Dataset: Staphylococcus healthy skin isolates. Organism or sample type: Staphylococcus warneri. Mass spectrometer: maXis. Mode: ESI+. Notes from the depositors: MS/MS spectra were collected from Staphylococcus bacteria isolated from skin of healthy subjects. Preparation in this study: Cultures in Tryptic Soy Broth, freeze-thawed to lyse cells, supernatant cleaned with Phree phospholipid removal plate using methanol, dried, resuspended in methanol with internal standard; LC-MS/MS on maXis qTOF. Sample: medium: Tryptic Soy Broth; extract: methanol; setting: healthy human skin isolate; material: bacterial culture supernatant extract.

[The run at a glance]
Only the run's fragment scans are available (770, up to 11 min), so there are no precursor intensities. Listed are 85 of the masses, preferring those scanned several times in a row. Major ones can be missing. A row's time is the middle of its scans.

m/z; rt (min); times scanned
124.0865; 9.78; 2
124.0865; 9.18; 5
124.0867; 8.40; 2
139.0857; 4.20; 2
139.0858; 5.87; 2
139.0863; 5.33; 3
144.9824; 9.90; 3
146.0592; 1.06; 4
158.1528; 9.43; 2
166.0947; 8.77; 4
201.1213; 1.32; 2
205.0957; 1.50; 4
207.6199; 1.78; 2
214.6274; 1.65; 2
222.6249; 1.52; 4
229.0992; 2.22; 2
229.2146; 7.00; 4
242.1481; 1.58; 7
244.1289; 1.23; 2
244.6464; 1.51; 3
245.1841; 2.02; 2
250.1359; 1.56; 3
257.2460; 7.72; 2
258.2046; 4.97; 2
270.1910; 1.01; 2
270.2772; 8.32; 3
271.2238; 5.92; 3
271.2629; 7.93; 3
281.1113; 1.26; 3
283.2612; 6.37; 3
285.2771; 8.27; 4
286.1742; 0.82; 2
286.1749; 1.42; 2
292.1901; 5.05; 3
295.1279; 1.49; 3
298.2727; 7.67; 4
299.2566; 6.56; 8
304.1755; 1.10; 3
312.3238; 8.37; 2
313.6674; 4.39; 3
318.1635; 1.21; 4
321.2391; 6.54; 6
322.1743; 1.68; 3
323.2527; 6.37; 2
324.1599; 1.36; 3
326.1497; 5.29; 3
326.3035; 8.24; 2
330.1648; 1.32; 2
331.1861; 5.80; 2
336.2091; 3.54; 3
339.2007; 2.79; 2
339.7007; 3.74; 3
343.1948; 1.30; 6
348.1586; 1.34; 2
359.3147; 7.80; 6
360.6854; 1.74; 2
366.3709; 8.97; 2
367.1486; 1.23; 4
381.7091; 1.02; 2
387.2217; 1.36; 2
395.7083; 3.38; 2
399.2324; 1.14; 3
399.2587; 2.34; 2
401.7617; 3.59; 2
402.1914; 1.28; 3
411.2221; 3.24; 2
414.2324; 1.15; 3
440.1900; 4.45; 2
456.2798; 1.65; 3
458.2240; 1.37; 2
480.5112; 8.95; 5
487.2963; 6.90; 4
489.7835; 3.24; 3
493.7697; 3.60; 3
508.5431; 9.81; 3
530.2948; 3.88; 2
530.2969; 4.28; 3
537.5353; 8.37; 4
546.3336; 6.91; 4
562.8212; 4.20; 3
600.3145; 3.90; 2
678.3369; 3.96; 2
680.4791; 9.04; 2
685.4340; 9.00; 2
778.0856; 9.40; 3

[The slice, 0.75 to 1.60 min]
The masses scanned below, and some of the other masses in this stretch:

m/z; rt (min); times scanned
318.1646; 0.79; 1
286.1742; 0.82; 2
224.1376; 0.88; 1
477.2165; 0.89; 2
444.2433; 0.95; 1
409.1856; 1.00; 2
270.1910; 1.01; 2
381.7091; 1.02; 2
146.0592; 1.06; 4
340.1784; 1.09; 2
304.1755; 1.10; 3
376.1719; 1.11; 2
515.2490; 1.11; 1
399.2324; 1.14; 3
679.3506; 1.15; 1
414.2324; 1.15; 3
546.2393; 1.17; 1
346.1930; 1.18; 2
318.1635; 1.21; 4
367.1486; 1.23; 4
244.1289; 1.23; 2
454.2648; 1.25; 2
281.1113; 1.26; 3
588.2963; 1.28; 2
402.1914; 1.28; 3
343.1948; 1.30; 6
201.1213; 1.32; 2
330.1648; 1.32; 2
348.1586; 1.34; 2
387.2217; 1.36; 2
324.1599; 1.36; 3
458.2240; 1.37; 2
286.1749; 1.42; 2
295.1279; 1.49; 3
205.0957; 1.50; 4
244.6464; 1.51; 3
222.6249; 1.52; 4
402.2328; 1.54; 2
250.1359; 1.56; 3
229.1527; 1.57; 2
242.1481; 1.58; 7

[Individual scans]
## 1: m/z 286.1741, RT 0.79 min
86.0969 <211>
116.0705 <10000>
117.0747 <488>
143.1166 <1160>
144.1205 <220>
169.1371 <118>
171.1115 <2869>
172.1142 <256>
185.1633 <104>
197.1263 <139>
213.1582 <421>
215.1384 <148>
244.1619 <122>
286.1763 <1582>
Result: Ion C13H24N3O4+, likely [M+H]+ of C13H23N3O4; structure open. Class: Carboxylic acids and derivatives.
Peaks: 286.1763 precursor | 213.1582 C11H21N2O2+ (loss of C2H3NO2) | 171.1115 C8H15N2O2+ | 143.1166 C7H15N2O+ | 116.0705 C5H10NO2+
Chance of each structure for C13H23N3O4 [M+H]+: Gly-Leu-Pro, CC(C)CC(NC(=O)CN)C(=O)N1CCCC1C(=O)O 14% | Ala-Val-Pro, CC(N)C(=O)NC(C(=O)N1CCCC1C(=O)O)C(C)C 9% | Gly-Ile-Pro, CCC(C)C(NC(=O)CN)C(=O)N1CCCC1C(=O)O 6% | CC(C)CC(N)C(=O)NCC(=O)N1CCCC1C(=O)O 6% | Val-Ala-Pro, CC(NC(=O)C(N)C(C)C)C(=O)N1CCCC1C(=O)O 3% | none of these 62%

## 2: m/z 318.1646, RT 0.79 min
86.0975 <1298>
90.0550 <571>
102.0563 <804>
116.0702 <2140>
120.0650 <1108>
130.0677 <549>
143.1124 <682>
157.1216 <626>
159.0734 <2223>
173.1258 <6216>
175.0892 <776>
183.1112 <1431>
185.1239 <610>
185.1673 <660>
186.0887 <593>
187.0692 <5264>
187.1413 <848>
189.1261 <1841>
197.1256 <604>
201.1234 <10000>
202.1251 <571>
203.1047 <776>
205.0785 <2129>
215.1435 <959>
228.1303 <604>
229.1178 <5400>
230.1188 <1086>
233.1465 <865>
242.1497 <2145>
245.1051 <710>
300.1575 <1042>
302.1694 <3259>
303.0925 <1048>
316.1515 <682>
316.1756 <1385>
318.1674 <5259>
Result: Ion C13H24N3O6+, likely [M+H]+ of C13H23N3O6; structure open.
Peaks: 318.1674 precursor | 300.1575 C13H22N3O5+ (loss of H2O) | 242.1497 C11H20N3O3+ (loss of C2H4O3) | 233.1465 C10H21N2O4+ (loss of C3H3NO2) | 229.1178 C10H17N2O4+ (loss of C3H7NO2) | 201.1234 C9H17N2O3+ | 187.0692 C7H11N2O4+ | 183.1112 C9H15N2O2+ | 157.1216 C9H17O2+ | 120.0650 C4H10NO3+ | 116.0702 C5H10NO2+ | 102.0563 C4H8NO2+ | 90.0550 C3H8NO2+ | 86.0975 C5H12N+

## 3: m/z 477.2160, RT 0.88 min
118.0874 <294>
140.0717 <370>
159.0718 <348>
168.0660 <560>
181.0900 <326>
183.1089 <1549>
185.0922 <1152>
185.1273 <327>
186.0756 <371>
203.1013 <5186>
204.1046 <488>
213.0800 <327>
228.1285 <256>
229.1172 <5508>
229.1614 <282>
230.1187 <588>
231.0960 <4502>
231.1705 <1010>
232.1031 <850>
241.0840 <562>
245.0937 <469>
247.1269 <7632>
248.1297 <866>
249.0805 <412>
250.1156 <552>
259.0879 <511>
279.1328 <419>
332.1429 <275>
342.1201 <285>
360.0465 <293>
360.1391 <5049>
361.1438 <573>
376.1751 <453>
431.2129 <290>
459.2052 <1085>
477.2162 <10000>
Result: Ion C19H33N4O10+, likely [M+H]+ of C19H32N4O10; structure open.
Peaks: 477.2162 precursor | 459.2052 C19H31N4O9+ (loss of H2O) | 360.1391 C14H22N3O8+ | 249.0805 C7H13N4O6+ | 247.1269 C10H19N2O5+ | 231.1705 C11H23N2O3+ | 231.0960 C9H15N2O5+ | 229.1172 C10H17N2O4+ | 203.1013 C8H15N2O4+ | 186.0756 C8H12NO4+ | 185.1273 C9H17N2O2+ | 185.0922 C8H13N2O3+ | 183.1089 C4H15N4O4+ | 168.0660 C8H10NO3+ | 140.0717 C7H10NO2+
Chance of each structure for C19H32N4O10 [M+H]+: CC(C)C(NC(=O)C(CCC(=O)O)NC(=O)C(CCC(=O)O)NC(=O)C(N)C(C)O)C(=O)O (in silico) 13% | none of these 87%

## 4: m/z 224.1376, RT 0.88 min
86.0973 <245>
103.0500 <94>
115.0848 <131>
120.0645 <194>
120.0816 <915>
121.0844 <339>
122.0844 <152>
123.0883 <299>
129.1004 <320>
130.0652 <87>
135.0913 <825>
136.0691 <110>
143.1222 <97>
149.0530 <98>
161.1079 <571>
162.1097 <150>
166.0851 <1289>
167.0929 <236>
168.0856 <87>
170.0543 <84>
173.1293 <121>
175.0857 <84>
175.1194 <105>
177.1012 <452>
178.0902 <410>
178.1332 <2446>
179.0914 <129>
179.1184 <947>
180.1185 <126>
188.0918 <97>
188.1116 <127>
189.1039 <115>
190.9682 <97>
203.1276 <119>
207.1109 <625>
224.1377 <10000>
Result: Ion C11H18N3O2+, likely [M+H]+ of C11H17N3O2; structure open. Class: Carboxylic acids and derivatives.
Peaks: 224.1377 precursor | 207.1109 C11H15N2O2+ (loss of NH3) | 189.1039 C11H13N2O+ (loss of H2O + NH3) | 179.1184 C10H15N2O+ (loss of CH3NO) | 178.1332 C10H16N3+ (loss of CH2O2) | 177.1012 C10H13N2O+ (loss of CH5NO) | 166.0851 C9H12NO2+ (loss of C2H6N2) | 161.1079 C10H13N2+ (loss of CH5NO2) | 135.0913 C8H11N2+ (loss of C3H7NO2) | 129.1004 C6H13N2O+ (loss of C5H5NO) | 120.0816 C8H10N+ | 115.0848 C5H11N2O+ | 86.0973 C5H12N+

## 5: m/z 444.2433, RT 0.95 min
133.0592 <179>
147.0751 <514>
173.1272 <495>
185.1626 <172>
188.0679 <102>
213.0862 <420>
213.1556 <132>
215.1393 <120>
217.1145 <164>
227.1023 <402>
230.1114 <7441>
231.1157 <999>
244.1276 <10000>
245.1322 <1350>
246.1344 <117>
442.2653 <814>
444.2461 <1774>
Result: Ion C19H34N5O7+, likely [M+H]+ of C19H33N5O7; structure open.
Peaks: 444.2461 precursor | 227.1023 C10H15N2O4+ | 213.0862 C9H13N2O4+ | 173.1272 C8H17N2O2+ | 147.0751 C5H11N2O3+
Chance of each structure for C19H33N5O7 [M+H]+: CCC(C)C(NC(=O)C(N)CO)C(=O)N1CCCC1C(=O)NC(CCC(N)=O)C(=O)O (in silico) 9% | CC(C)CC(NC(=O)C(N)CO)C(=O)N1CCCC1C(=O)NC(CCC(N)=O)C(=O)O (in silico) 6% | none of these 85%

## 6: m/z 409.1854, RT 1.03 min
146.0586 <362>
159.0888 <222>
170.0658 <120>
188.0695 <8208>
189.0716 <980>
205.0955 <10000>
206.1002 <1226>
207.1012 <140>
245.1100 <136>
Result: Composition C22H25N4O4+; not identified further. Class: Indoles and derivatives.
Peaks: 205.0955 C11H13N2O2+ | 188.0695 C11H10NO2+

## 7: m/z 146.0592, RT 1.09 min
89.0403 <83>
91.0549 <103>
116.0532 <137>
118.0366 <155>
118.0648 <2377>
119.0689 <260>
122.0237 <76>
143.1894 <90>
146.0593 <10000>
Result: Composition C9H8NO+; not identified further.
Peaks: 146.0593 precursor | 118.0648 C8H8N+ (loss of CO) | 91.0549 C7H7+ (loss of C2HNO)

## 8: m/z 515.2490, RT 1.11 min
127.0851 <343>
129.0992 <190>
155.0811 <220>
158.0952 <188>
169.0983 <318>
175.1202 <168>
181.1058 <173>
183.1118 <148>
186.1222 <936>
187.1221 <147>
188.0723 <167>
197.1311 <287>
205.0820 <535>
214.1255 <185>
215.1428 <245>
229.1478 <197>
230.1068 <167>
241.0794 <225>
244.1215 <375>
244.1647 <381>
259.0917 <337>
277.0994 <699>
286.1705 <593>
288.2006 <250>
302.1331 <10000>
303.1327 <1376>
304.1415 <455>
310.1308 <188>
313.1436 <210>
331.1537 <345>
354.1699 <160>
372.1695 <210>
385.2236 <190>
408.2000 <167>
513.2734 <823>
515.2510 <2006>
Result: Ion C21H35N6O9+, likely [M+H]+ of C21H34N6O9; structure open.
Peaks: 515.2510 precursor | 286.1705 C8H24N5O6+
Chance of each structure for C21H34N6O9 [M+H]+: CC(C)C(NC(=O)C(N)CC(N)=O)C(=O)N1CCCC1C(=O)NCC(=O)NC(CCC(=O)O)C(=O)O (in silico) 13% | none of these 87%

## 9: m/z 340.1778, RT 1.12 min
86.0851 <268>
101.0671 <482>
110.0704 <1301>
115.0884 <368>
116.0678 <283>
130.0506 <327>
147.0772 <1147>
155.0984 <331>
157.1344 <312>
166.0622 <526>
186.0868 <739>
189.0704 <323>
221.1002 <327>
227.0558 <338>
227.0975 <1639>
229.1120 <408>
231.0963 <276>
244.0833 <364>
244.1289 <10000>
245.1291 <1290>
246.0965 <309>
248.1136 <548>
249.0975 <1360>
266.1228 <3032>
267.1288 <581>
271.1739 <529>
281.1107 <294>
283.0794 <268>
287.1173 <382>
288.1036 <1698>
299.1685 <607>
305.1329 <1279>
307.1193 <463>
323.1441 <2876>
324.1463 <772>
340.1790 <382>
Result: [M+H]+ of C18H21N5O2; a weak lead is Alogliptin, Cn1c(=O)cc(N2CCCC(N)C2)n(Cc2ccccc2C#N)c1=O or something close to it. This scan alone may not settle the call.
Peaks: 340.1790 precursor | 248.1136 C11H14N5O2+ (loss of C7H8) | 245.1291 C14H17N2O2+ (loss of C4H5N3) | 166.0622 C7H8N3O2+ | 110.0704 C5H8N3+
Chance of each structure for C18H21N5O2 [M+H]+: Alogliptin, Cn1c(=O)cc(N2CCCC(N)C2)n(Cc2ccccc2C#N)c1=O 31% | none of these 69%

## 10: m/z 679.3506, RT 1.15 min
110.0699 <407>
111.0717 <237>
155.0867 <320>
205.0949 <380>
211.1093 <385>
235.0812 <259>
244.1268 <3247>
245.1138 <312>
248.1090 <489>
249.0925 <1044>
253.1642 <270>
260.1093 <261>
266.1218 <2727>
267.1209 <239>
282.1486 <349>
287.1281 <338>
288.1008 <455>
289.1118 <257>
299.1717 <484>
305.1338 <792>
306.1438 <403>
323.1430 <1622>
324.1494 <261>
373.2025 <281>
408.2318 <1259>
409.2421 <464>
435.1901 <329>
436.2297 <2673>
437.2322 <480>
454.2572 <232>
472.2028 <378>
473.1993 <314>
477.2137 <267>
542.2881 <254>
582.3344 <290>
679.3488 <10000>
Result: Elutes with scan 9, and the two masses fit one molecule, C18H21N5O2, as [M+H]+ there and [2M+H]+ here. Going by this scan only: Ion C29H47N10O9+, likely [M+H]+ of C29H46N10O9; structure open. Class: Polypeptides.
Peaks: 679.3488 precursor | 582.3344 C25H44N9O7+ (loss of C4H3NO2) | 110.0699 C5H8N3+
Chance of each structure for C29H46N10O9 [M+H]+: CC(C)CC(NC(=O)CNC(=O)C(CCC(N)=O)NC(=O)C(N)Cc1cnc[nH]1)C(=O)N1CCCC1C(=O)NC(CCC(N)=O)C(=O)O 46% | CCC(C)C(NC(=O)CNC(=O)C(CCC(N)=O)NC(=O)C(N)Cc1cnc[nH]1)C(=O)N1CCCC1C(=O)NC(CCC(N)=O)C(=O)O (in silico) 5% | none of these 49%

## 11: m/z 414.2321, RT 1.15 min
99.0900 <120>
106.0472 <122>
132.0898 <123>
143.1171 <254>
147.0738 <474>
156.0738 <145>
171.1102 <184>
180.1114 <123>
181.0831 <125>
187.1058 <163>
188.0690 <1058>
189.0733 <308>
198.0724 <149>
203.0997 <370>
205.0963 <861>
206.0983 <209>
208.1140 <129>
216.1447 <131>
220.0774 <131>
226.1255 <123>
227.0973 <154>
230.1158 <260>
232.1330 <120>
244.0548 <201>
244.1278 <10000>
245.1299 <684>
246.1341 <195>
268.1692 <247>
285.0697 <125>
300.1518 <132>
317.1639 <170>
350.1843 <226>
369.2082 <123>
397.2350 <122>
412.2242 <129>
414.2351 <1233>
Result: Ion C18H32N5O6+, likely [M+H]+ of C18H31N5O6; structure open. Class: Polypeptides.
Peaks: 414.2351 precursor | 244.1278 C10H18N3O4+ | 205.0963 C11H13N2O2+
Chance of each structure for C18H31N5O6 [M+H]+: CC(N)C(=O)NC(C(=O)N1CCCC1C(=O)NC(CCC(N)=O)C(=O)O)C(C)C (in silico) 6% | CCC(C)C(NC(=O)CN)C(=O)N1CCCC1C(=O)NC(CCC(N)=O)C(=O)O (in silico) 6% | CC(C)CC(NC(=O)CN)C(=O)N1CCCC1C(=O)NC(CCC(N)=O)C(=O)O (in silico) 4% | none of these 84%

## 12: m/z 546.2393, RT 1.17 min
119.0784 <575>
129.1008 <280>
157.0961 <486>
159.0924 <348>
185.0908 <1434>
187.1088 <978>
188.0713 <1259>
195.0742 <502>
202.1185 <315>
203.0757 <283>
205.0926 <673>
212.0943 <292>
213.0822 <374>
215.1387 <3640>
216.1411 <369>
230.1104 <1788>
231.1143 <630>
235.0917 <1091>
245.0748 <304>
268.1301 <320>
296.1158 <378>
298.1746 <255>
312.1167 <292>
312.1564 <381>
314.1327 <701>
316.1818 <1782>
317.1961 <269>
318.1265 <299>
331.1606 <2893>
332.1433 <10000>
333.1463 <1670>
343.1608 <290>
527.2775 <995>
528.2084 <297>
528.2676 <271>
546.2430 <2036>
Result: Ion C22H36N5O11+, likely [M+H]+ of C22H35N5O11; structure open. Class: Polypeptides.
Peaks: 546.2430 precursor | 235.0917 C8H15N2O6+ | 215.1387 C10H19N2O3+ | 205.0926 C6H13N4O4+ | 188.0713 C11H10NO2+ | 187.1088 C8H15N2O3+ | 185.0908 C8H13N2O3+ | 157.0961 C7H13N2O2+
Chance of each structure for C22H35N5O11 [M+H]+: CC(C)C(NC(=O)C(N)CC(=O)O)C(=O)N1CCCC1C(=O)NC(CO)C(=O)NC(CCC(=O)O)C(=O)O (in silico) 11% | CC(C)C(N)C(=O)NC(CC(=O)O)C(=O)N1CCCC1C(=O)NC(CO)C(=O)NC(CCC(=O)O)C(=O)O (in silico) 4% | none of these 85%

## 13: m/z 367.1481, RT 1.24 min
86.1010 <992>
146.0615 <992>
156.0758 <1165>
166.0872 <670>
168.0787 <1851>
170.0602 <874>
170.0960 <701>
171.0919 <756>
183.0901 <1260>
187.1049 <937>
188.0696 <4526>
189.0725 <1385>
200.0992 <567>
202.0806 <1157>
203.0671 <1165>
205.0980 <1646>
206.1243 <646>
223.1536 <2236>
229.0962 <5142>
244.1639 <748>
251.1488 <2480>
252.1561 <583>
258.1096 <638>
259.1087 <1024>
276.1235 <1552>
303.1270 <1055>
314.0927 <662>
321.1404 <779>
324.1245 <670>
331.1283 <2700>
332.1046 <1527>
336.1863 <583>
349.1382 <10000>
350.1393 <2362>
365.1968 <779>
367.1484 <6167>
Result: Ion C17H23N2O7+, likely [M+H]+ of C17H22N2O7; structure open.
Peaks: 367.1484 precursor | 349.1382 C17H21N2O6+ (loss of H2O) | 331.1283 C17H19N2O5+ (loss of 2 H2O) | 321.1404 C16H21N2O5+ (loss of CH2O2) | 276.1235 C15H18NO4+ (loss of C2H5NO3) | 259.1087 C14H15N2O3+ | 252.1561 C14H22NO3+ | 229.0962 C13H13N2O2+ | 205.0980 C11H13N2O2+ | 203.0671 C7H11N2O5+ | 188.0696 C11H10NO2+ | 183.0901 C12H11N2+ | 171.0919 C11H11N2+ | 170.0960 C12H12N+ | 170.0602 C11H8NO+ | 166.0872 C9H12NO2+ | 146.0615 C9H8NO+

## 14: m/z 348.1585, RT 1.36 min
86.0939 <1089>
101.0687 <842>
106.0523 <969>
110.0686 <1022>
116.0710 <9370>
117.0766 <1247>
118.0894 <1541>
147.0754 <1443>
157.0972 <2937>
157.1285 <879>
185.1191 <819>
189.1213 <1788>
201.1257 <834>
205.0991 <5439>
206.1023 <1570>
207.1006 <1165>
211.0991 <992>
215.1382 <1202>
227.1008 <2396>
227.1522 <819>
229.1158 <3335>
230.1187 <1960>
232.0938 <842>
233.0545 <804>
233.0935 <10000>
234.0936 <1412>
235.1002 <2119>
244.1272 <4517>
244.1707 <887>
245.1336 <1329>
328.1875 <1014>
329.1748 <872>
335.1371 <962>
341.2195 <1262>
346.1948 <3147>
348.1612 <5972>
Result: Ion C14H26N3O5S+, likely [M+H]+ of C14H25N3O5S; structure open. Class: Carboxylic acids and derivatives.
Peaks: 348.1612 precursor | 245.1336 C11H21N2O2S+ | 244.1707 C13H26NOS+ | 244.1272 C10H18N3O4+ | 234.0936 C13H16NOS+ | 230.1187 C11H20NO2S+ | 229.1158 C10H17N2O4+ | 227.1008 C10H15N2O4+ | 215.1382 C10H19N2O3+ | 211.0991 C8H19O4S+ | 189.1213 C8H17N2O3+ | 157.0972 C7H13N2O2+ | 147.0754 C5H11N2O3+ | 116.0710 C5H10NO2+
Chance of each structure for C14H25N3O5S [M+H]+: Thr-Met-Pro, CSCCC(NC(=O)C(N)C(C)O)C(=O)N1CCCC1C(=O)O 43% | none of these 57%

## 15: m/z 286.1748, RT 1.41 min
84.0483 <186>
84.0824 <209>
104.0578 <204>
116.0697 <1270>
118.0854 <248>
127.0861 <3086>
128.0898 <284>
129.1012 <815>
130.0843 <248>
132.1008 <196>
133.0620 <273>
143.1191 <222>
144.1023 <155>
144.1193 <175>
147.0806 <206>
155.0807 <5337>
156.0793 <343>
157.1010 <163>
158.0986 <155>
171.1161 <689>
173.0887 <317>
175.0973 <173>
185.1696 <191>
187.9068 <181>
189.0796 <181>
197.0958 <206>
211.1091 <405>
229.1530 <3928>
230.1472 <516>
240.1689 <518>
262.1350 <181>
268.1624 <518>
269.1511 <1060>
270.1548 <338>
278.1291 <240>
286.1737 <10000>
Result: Ion C13H24N3O4+, likely [M+H]+ of C13H23N3O4; structure open. Class: Polypeptides.
Peaks: 286.1737 precursor | 269.1511 C13H21N2O4+ (loss of NH3) | 268.1624 C13H22N3O3+ (loss of H2O) | 240.1689 C12H22N3O2+ (loss of CH2O2) | 230.1472 C10H20N3O3+ (loss of C3H4O) | 229.1530 C11H21N2O3+ (loss of C2H3NO) | 211.1091 C10H15N2O3+ (loss of C3H9NO) | 156.0793 C11H10N+ | 155.0807 C7H11N2O2+ | 143.1191 C7H15N2O+ | 133.0620 C4H9N2O3+ | 130.0843 C6H12NO2+ | 129.1012 C6H13N2O+ | 127.0861 C6H11N2O+ | 118.0854 C5H12NO2+ | 116.0697 C5H10NO2+
Chance of each structure for C13H23N3O4 [M+H]+: Gly-Pro-Ile, CCC(C)C(NC(=O)C1CCCN1C(=O)CN)C(=O)O 20% | Gly-Pro-Leu, CC(C)CC(NC(=O)C1CCCN1C(=O)CN)C(=O)O 17% | none of these 63%

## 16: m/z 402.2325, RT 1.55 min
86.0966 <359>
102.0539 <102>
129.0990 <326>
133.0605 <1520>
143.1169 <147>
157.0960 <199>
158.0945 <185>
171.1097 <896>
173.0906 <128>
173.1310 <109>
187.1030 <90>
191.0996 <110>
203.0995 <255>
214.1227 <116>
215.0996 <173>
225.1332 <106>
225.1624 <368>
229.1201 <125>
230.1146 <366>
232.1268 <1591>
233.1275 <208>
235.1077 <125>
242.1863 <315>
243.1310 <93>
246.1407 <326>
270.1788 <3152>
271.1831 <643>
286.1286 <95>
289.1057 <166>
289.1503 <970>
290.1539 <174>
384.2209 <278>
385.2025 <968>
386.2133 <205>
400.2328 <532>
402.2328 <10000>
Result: Ion C17H32N5O6+, likely [M+H]+ of C17H31N5O6; structure open. Class: Polypeptides.
Peaks: 402.2328 precursor | 384.2209 C17H30N5O5+ (loss of H2O) | 289.1503 C11H21N4O5+ | 242.1863 C12H24N3O2+ | 232.1268 C9H18N3O4+ | 215.0996 C4H15N4O6+ | 158.0945 C11H12N+ | 157.0960 C7H13N2O2+ | 143.1169 C7H15N2O+ | 133.0605 C4H9N2O3+ | 86.0966 C5H12N+
Chance of each structure for C17H31N5O6 [M+H]+: CCC(C)C(N)C(=O)NCC(=O)NC(C(=O)NC(CC(N)=O)C(=O)O)C(C)C (in silico) 7% | CC(C)CC(N)C(=O)NCC(=O)NC(C(=O)NC(CC(N)=O)C(=O)O)C(C)C (in silico) 5% | none of these 88%

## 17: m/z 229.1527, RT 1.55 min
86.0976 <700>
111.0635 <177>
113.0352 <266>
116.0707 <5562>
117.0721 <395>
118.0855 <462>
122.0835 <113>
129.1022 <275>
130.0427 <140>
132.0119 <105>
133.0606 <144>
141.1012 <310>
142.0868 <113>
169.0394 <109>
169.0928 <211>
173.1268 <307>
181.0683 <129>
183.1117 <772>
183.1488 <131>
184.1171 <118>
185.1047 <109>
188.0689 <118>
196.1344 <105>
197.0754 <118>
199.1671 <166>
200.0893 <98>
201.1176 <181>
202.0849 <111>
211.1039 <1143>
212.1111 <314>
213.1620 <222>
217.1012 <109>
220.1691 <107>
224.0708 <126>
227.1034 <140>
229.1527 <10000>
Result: Ion C11H21N2O3+, likely [M+H]+ of C11H20N2O3; structure open.
Peaks: 229.1527 precursor | 183.1117 C9H15N2O2+ (loss of C2H6O) | 173.1268 C8H17N2O2+ (loss of C3H4O) | 141.1012 C7H13N2O+ (loss of C4H8O2) | 129.1022 C6H13N2O+ | 118.0855 C5H12NO2+ | 116.0707 C5H10NO2+ | 113.0352 C4H5N2O2+ | 86.0976 C5H12N+

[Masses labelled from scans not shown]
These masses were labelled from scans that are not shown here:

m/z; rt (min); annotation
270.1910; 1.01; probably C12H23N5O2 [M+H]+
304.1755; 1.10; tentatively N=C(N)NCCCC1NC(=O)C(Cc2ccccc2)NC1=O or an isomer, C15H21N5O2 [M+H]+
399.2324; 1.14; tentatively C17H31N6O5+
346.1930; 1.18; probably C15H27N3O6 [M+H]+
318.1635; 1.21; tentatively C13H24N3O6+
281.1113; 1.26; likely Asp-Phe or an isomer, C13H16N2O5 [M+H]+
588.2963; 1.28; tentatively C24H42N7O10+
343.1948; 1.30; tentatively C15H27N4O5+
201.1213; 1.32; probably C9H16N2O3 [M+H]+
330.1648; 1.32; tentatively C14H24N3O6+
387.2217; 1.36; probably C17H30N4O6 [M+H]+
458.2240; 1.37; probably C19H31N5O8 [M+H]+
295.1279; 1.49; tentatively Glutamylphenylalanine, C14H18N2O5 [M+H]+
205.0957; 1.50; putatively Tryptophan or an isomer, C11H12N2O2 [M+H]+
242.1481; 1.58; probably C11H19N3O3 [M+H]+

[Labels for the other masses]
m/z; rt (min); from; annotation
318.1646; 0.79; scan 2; probably C13H23N3O6 [M+H]+
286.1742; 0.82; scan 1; probably C13H23N3O4 [M+H]+
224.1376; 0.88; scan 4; probably C11H17N3O2 [M+H]+
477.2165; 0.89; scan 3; probably C19H32N4O10 [M+H]+
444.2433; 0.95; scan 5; probably C19H33N5O7 [M+H]+
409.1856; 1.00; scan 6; C22H25N4O4+
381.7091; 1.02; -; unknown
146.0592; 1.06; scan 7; C9H8NO+
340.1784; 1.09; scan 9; tentatively Alogliptin or an isomer, C18H21N5O2 [M+H]+
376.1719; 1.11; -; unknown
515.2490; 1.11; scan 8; probably C21H34N6O9 [M+H]+
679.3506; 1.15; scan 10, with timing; probably C29H46N10O9 [M+H]+, though it may just be [2M+H]+ of the molecule that gives 340.1784 (tentatively Alogliptin or an isomer)
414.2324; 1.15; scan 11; probably C18H31N5O6 [M+H]+
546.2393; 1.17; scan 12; probably C22H35N5O11 [M+H]+
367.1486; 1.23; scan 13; probably C17H22N2O7 [M+H]+
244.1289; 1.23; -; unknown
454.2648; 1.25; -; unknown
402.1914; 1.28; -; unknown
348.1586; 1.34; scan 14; probably C14H25N3O5S [M+H]+
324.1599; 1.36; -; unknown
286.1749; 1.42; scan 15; probably C13H23N3O4 [M+H]+
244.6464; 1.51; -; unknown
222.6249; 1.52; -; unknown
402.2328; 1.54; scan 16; probably C17H31N5O6 [M+H]+
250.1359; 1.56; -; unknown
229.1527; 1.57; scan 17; probably C11H20N2O3 [M+H]+